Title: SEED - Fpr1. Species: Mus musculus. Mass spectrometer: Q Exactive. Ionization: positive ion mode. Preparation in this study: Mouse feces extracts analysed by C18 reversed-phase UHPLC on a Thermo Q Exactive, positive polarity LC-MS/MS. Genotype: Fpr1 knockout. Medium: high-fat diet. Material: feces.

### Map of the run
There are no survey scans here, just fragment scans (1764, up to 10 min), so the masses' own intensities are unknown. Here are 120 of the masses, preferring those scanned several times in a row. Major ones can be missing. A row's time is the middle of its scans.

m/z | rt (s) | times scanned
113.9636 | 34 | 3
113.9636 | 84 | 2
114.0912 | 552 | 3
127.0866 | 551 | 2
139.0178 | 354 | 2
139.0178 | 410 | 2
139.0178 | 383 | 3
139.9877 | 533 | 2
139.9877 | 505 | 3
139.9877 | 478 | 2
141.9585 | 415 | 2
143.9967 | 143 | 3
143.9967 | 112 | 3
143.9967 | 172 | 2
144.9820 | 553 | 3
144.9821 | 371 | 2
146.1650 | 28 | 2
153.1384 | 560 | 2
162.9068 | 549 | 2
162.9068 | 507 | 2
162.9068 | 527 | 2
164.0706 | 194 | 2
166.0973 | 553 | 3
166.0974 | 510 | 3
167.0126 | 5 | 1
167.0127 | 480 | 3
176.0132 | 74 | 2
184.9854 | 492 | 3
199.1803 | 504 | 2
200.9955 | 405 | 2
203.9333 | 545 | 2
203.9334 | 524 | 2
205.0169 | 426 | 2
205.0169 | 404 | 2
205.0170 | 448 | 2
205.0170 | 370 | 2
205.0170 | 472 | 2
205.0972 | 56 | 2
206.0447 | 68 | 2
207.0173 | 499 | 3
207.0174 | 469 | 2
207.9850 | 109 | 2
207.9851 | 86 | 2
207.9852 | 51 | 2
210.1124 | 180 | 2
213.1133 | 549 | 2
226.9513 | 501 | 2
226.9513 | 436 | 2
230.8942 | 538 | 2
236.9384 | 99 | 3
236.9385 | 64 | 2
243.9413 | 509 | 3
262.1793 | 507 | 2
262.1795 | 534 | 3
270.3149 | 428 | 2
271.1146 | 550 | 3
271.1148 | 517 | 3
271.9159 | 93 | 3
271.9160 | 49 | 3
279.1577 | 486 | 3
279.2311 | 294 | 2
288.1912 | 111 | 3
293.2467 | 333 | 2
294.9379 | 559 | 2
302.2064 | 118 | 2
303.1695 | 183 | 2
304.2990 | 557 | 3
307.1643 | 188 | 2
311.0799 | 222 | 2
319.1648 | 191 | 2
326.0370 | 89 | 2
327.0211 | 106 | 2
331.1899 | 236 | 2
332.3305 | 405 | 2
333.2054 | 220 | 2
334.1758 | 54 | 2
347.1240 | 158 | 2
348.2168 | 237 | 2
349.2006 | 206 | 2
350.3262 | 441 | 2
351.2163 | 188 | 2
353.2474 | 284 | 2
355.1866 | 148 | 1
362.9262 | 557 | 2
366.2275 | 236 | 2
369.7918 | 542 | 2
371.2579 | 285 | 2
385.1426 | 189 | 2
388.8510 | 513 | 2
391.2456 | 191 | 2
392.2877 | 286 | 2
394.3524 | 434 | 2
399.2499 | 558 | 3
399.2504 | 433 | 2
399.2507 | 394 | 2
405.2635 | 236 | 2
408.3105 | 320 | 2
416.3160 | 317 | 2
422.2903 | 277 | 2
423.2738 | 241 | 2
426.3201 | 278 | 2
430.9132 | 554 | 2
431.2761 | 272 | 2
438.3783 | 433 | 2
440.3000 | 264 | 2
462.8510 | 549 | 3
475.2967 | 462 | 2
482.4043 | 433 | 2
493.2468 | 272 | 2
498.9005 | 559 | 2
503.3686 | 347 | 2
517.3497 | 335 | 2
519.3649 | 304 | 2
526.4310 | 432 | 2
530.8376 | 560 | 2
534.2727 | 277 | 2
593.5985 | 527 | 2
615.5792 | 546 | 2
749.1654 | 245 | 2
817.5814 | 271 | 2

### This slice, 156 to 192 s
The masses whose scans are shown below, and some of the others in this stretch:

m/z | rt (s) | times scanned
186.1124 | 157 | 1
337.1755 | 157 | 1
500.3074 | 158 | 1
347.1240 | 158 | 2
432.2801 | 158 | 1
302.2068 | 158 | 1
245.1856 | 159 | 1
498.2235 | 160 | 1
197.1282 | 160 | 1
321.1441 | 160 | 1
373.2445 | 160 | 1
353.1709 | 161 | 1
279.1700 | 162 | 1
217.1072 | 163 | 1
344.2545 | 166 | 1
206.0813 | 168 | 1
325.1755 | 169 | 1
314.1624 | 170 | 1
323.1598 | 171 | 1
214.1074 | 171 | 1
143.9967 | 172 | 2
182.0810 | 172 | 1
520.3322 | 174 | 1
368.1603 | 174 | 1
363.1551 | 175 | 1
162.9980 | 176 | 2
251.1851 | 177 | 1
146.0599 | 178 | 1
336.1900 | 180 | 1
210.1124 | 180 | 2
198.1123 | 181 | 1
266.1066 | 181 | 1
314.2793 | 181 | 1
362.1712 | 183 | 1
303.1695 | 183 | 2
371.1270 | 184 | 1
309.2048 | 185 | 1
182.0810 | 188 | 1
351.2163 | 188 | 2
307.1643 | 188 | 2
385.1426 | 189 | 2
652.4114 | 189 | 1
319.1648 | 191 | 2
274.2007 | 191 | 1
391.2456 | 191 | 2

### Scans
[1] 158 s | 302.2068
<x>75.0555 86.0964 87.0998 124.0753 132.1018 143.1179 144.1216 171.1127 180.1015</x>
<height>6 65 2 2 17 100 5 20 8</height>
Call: Likely formula C14H27N3O4 ([M+H]+, ion C14H28N3O4+).
Assigned peaks:
- m/z 171.1127 C8H15N2O2+ loss of C6H13NO2
- m/z 143.1179 C7H15N2O+ loss of C7H13NO3
- m/z 132.1018 C6H14NO2+ loss of C8H14N2O2
- m/z 86.0964 C5H12N+
- m/z 75.0555 C2H7N2O+
Structure candidates for C14H27N3O4 [M+H]+, most likely first:
- 0.17 Gly-Ile-Ile, CCC(C)C(NC(=O)C(NC(=O)CN)C(C)CC)C(=O)O
- 0.05 Gly-Leu-Ile, CCC(C)C(NC(=O)C(CC(C)C)NC(=O)CN)C(=O)O
- 0.04 Gly-Ile-Leu, CCC(C)C(NC(=O)CN)C(=O)NC(CC(C)C)C(=O)O
- 0.74 other

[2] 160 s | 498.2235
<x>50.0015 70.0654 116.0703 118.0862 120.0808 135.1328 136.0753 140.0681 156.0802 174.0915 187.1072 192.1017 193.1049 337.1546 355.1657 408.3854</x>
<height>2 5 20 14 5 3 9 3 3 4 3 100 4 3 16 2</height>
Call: Best ion formula, uncertain: C26H32N3O7+.
Assigned peaks:
- m/z 355.1657 C20H23N2O4+ loss of C6H9NO3
- m/z 192.1017 C11H14NO2+
- m/z 174.0915 C11H12NO+
- m/z 136.0753 C8H10NO+
- m/z 120.0808 C8H10N+
- m/z 118.0862 C5H12NO2+
- m/z 116.0703 C5H10NO2+
- m/z 70.0654 C4H8N+
Structure candidates for C26H31N3O7 [M+H]+, most likely first:
- 0.11 CC(O)C(=O)NC(Cc1ccccc1)C(=O)NC(Cc1ccc(O)cc1)C(=O)N1CCCC1C(=O)O (in silico)
- 0.89 other

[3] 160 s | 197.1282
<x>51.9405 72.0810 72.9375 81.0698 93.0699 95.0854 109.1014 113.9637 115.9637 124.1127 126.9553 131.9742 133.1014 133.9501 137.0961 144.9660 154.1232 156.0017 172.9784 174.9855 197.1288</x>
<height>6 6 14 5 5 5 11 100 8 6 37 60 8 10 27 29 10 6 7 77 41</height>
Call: Best ion formula, uncertain: C10H17N2O2+. Much of the strong signal is not assigned to this ion.

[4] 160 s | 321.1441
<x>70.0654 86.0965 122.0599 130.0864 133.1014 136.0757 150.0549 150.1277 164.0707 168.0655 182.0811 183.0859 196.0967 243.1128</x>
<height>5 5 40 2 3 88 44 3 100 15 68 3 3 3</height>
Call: Composition C16H21N2O5+; not identified further. This scan alone may not settle the call.
Assigned peaks:
- m/z 182.0811 C9H12NO3+ loss of C7H9NO2
- m/z 168.0655 C8H10NO3+ loss of C8H11NO2
- m/z 164.0707 C9H10NO2+ loss of C7H11NO3
- m/z 150.0549 C8H8NO2+ loss of C8H13NO3
- m/z 136.0757 C8H10NO+ loss of C8H11NO4
- m/z 122.0599 C7H8NO+ loss of C9H13NO4
- m/z 86.0965 C5H12N+
- m/z 70.0654 C4H8N+

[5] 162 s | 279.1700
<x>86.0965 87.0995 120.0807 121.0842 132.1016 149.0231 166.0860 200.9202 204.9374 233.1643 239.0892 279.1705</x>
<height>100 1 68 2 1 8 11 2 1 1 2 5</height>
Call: Likely H-Leu-Phe-OH, CC(C)CC(N)C(=O)NC(Cc1ccccc1)C(=O)O or a close isomer (C15H22N2O3, [M+H]+). Class: Carboxylic acids and derivatives.
Assigned peaks:
- m/z 279.1705 C15H23N2O3+ (precursor)
- m/z 166.0860 C9H12NO2+ loss of C6H11NO
- m/z 149.0231 C8H5O3+ loss of C7H18N2
- m/z 120.0807 C8H10N+ loss of C7H13NO3
- m/z 86.0965 C5H12N+ loss of C10H11NO3
Structure candidates for C15H22N2O3 [M+H]+, most likely first:
- 0.45 H-Leu-Phe-OH, CC(C)CC(N)C(=O)NC(Cc1ccccc1)C(=O)O
- 0.06 H-Ile-Phe, CCC(C)C(N)C(=O)NC(Cc1ccccc1)C(=O)O
- 0.49 other

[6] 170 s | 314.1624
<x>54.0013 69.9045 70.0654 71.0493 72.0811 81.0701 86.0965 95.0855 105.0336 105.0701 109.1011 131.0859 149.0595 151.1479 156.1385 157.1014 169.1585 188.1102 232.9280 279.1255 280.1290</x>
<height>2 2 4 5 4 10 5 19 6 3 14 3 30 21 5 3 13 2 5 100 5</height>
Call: Neutral losses: H2O + NH3 to 279.1255. Low-mass fragments fit 169.1585 C11H21O+, 151.1479 C11H19+, 109.1011 C8H13+, 95.0855 C7H11+, 86.0965 C5H12N+, 81.0701 C6H9+, 71.0493 C4H7O+. No confident formula. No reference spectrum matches.

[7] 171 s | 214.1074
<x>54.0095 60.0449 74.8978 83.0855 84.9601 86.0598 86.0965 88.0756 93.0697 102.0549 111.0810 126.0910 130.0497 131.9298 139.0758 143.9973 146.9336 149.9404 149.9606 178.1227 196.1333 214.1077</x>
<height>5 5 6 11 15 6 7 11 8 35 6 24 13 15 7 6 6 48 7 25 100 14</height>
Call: Best ion formula, uncertain: C10H16NO4+. The call may need more than this one scan. Much of the strong signal is not assigned to this ion.

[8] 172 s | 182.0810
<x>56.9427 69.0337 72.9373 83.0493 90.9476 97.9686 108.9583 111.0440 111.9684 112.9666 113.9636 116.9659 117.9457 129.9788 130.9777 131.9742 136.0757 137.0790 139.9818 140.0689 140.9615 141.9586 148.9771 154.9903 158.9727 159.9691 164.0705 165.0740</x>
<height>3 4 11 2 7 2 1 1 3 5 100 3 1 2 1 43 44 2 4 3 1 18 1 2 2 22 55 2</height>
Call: Best ion formula, uncertain: C9H12NO3+. Much of the strong signal is not assigned to this ion.

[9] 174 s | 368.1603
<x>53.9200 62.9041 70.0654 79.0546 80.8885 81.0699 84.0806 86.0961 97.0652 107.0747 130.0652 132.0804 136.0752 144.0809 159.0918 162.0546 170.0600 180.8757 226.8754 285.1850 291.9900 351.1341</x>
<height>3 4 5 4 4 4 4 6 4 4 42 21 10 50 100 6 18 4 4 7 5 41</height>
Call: Likely Tryptophyltyrosine, NC(Cc1c[nH]c2ccccc12)C(=O)NC(Cc1ccc(O)cc1)C(=O)O or a close isomer (C20H21N3O4, [M+H]+). Class: Carboxylic acids and derivatives.
Assigned peaks:
- m/z 351.1341 C20H19N2O4+ loss of NH3
- m/z 170.0600 C11H8NO+ loss of C9H14N2O3
- m/z 162.0546 C9H8NO2+
- m/z 159.0918 C10H11N2+
- m/z 144.0809 C10H10N+
- m/z 136.0752 C8H10NO+
- m/z 132.0804 C9H10N+
- m/z 130.0652 C9H8N+
- m/z 97.0652 C6H9O+
- m/z 86.0961 C5H12N+
- m/z 84.0806 C5H10N+
- m/z 81.0699 C6H9+
- m/z 70.0654 C4H8N+

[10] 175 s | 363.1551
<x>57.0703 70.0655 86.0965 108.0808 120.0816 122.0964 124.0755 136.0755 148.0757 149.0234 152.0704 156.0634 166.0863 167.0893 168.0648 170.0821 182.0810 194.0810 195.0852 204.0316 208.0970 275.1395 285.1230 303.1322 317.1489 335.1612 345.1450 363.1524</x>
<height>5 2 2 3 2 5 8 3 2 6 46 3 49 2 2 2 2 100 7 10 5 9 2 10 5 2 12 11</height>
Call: Best ion formula, uncertain: C18H23N2O6+.
Assigned peaks:
- m/z 363.1524 C18H23N2O6+ (precursor)
- m/z 345.1450 C18H21N2O5+ loss of H2O
- m/z 317.1489 C17H21N2O4+ loss of CH2O2
- m/z 275.1395 C15H19N2O3+ loss of C3H4O3
- m/z 208.0970 C11H14NO3+ loss of C7H9NO3
- m/z 194.0810 C10H12NO3+ loss of C8H11NO3
- m/z 166.0863 C9H12NO2+ loss of C9H11NO4
- m/z 152.0704 C8H10NO2+
- m/z 149.0234 C8H5O3+
- m/z 124.0755 C7H10NO+
- m/z 122.0964 C8H12N+
- m/z 57.0703 C4H9+

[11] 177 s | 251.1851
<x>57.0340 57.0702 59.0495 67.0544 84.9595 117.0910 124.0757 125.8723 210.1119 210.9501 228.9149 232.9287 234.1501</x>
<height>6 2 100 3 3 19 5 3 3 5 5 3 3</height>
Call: [M+H]+ of C12H26O5; best candidate, uncertain: Tetrapropylene glycol, CC(O)COC(C)COC(C)COC(C)CO. Class: Organooxygen compounds.
Assigned peaks:
- m/z 117.0910 C6H13O2+ loss of C6H14O3
- m/z 59.0495 C3H7O+ loss of C9H20O4
- m/z 57.0340 C3H5O+
Structure candidates for C12H26O5 [M+H]+, most likely first:
- 0.63 Tetrapropylene glycol, CC(O)COC(C)COC(C)COC(C)CO
- 0.05 CC(O)COC(C)COCC(C)OCC(C)O
- 0.32 other

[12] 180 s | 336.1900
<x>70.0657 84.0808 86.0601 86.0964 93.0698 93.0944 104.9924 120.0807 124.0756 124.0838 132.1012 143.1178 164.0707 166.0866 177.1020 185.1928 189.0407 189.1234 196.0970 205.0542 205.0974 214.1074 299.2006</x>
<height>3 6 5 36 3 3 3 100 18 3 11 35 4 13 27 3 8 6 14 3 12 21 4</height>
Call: Best ion formula, uncertain: C17H26N3O4+. This scan alone may not settle the call.
Assigned peaks:
- m/z 214.1074 C10H16NO4+ loss of C7H10N2
- m/z 205.0974 C11H13N2O2+ loss of C6H13NO2
- m/z 196.0970 C10H14NO3+ loss of C7H12N2O
- m/z 189.1234 C8H17N2O3+ loss of C9H9NO
- m/z 177.1020 C10H13N2O+ loss of C7H13NO3
- m/z 166.0866 C9H12NO2+ loss of C8H14N2O2
- m/z 143.1178 C7H15N2O+ loss of C10H11NO3
- m/z 132.1012 C6H14NO2+
- m/z 124.0756 C7H10NO+
- m/z 120.0807 C8H10N+
- m/z 86.0964 C5H12N+
- m/z 86.0601 C4H8NO+
- m/z 84.0808 C5H10N+
Structure candidates for C17H25N3O4 [M+H]+, most likely first:
- 0.09 Gly-Phe-Ile, CCC(C)C(NC(=O)C(Cc1ccccc1)NC(=O)CN)C(=O)O
- 0.08 Gly-Phe-Leu, CC(C)CC(NC(=O)C(Cc1ccccc1)NC(=O)CN)C(=O)O
- 0.03 Phe-Gly-Leu, CC(C)CC(NC(=O)CNC(=O)C(N)Cc1ccccc1)C(=O)O
- 0.80 other

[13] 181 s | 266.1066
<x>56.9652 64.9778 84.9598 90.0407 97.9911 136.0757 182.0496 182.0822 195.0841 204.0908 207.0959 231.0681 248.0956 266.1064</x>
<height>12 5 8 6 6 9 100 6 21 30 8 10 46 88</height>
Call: [M+H]+ of C11H15N5OS, probably CSc1nc(NCC=C(C)CO)c2[nH]cnc2n1. This scan alone may not settle the call.
Assigned peaks:
- m/z 266.1064 C11H16N5OS+ (precursor)
- m/z 248.0956 C11H14N5S+ loss of H2O
- m/z 182.0496 C6H8N5S+ (*Nc1nc(SC)nc2nc[nH]c12)
- m/z 136.0757 C8H10NO+ loss of C3H6N4S
Structure candidates for C11H15N5OS [M+H]+, most likely first:
- 0.74 CSc1nc(NCC=C(C)CO)c2[nH]cnc2n1
- 0.26 other

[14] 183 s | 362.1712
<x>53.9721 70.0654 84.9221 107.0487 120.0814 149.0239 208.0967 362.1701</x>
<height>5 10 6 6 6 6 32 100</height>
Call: Tentative formulas, best first: C18H24N3O5+, score 0.59; C16H29NO6P+, score 0.08. If right, neutral C18H23N3O5, [M+H]+. Under C18H24N3O5+: fragment formulas: 208.0967 C11H14NO3+, 149.0239 C8H5O3+, 120.0814 C8H10N+, 107.0487 C7H7O+, 70.0654 C4H8N+. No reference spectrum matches.

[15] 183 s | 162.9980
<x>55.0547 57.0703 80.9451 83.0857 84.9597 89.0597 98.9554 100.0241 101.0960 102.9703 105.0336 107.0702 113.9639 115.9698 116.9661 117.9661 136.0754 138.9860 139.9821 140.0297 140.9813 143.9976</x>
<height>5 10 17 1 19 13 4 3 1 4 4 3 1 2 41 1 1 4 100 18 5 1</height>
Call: Likely inorganic or metal-containing ion.

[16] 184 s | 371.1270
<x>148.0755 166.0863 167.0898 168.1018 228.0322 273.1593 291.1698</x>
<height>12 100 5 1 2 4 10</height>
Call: Neutral losses: SO3 to 291.1698. Tentative formulas, best first: C16H23N2O6S+, score 0.80. If right, neutral C16H22N2O6S, [M+H]+. Under C16H23N2O6S+: fragments: 291.1698 C16H23N2O3+, 273.1593 C16H21N2O2+, 166.0863 C9H12NO2+, 148.0755 C9H10NO+. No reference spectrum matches.

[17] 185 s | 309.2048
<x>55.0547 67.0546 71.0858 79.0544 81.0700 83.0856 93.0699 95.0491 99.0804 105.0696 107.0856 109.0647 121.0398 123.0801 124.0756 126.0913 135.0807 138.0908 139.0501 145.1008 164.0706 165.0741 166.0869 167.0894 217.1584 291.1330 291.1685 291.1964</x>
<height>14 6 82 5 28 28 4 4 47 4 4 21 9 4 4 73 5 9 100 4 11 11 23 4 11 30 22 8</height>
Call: Composition C18H29O4+; not identified further. This scan alone may not settle the call.

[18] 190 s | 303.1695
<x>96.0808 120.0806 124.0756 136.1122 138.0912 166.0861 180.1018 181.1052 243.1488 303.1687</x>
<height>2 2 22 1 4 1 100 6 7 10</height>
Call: Best ion formula, uncertain: C17H23N2O3+.
Assigned peaks:
- m/z 303.1687 C17H23N2O3+ (precursor)
- m/z 243.1488 C15H19N2O+ loss of C2H4O2
- m/z 180.1018 C10H14NO2+ loss of C7H9NO
- m/z 124.0756 C7H10NO+ loss of C10H13NO2

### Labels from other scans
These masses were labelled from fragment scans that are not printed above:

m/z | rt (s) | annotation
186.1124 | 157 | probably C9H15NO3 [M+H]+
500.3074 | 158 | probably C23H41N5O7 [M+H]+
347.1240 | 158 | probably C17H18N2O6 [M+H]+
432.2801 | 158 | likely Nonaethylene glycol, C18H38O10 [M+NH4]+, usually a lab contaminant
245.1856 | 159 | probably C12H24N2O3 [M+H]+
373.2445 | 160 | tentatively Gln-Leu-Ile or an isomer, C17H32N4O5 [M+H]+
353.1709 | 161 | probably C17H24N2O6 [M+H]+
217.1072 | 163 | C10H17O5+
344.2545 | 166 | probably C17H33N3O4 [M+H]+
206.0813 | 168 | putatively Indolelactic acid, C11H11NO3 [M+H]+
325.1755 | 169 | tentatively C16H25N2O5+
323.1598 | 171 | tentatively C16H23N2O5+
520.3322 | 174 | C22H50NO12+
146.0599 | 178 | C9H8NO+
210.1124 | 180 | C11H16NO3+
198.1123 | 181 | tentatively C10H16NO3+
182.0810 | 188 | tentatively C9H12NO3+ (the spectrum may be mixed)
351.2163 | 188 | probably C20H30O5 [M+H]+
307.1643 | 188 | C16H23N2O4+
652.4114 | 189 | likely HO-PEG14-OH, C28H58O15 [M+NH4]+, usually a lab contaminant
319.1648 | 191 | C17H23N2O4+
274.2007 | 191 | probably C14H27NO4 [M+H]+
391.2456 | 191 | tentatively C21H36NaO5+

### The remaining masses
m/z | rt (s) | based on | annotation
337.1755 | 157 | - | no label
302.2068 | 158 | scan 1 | probably C14H27N3O4 [M+H]+
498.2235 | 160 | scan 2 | tentatively C26H32N3O7+
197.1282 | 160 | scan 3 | tentatively C10H17N2O2+ (the spectrum may be mixed)
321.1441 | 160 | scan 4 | probably C16H21N2O5+
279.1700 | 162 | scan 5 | likely H-Leu-Phe-OH or an isomer, C15H22N2O3 [M+H]+
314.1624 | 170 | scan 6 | no label
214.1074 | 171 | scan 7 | tentatively C10H16NO4+ (the spectrum may be mixed)
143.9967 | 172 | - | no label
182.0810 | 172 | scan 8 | tentatively C9H12NO3+ (the spectrum may be mixed)
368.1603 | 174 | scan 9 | likely Tryptophyltyrosine or an isomer, C20H21N3O4 [M+H]+
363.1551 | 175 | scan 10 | tentatively C18H23N2O6+
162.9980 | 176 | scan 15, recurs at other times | probably an inorganic or metal-containing ion (perhaps background, or a peak's tail)
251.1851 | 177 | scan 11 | tentatively Tetrapropylene glycol, C12H26O5 [M+H]+, usually a lab contaminant
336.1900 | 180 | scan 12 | tentatively C17H26N3O4+
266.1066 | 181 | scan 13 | likely CSc1nc(NCC=C(C)CO)c2[nH]cnc2n1, C11H15N5OS [M+H]+
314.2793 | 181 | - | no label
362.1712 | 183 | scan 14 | no label
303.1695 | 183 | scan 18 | tentatively C17H23N2O3+
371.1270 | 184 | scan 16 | no label
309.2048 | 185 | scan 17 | probably C18H29O4+
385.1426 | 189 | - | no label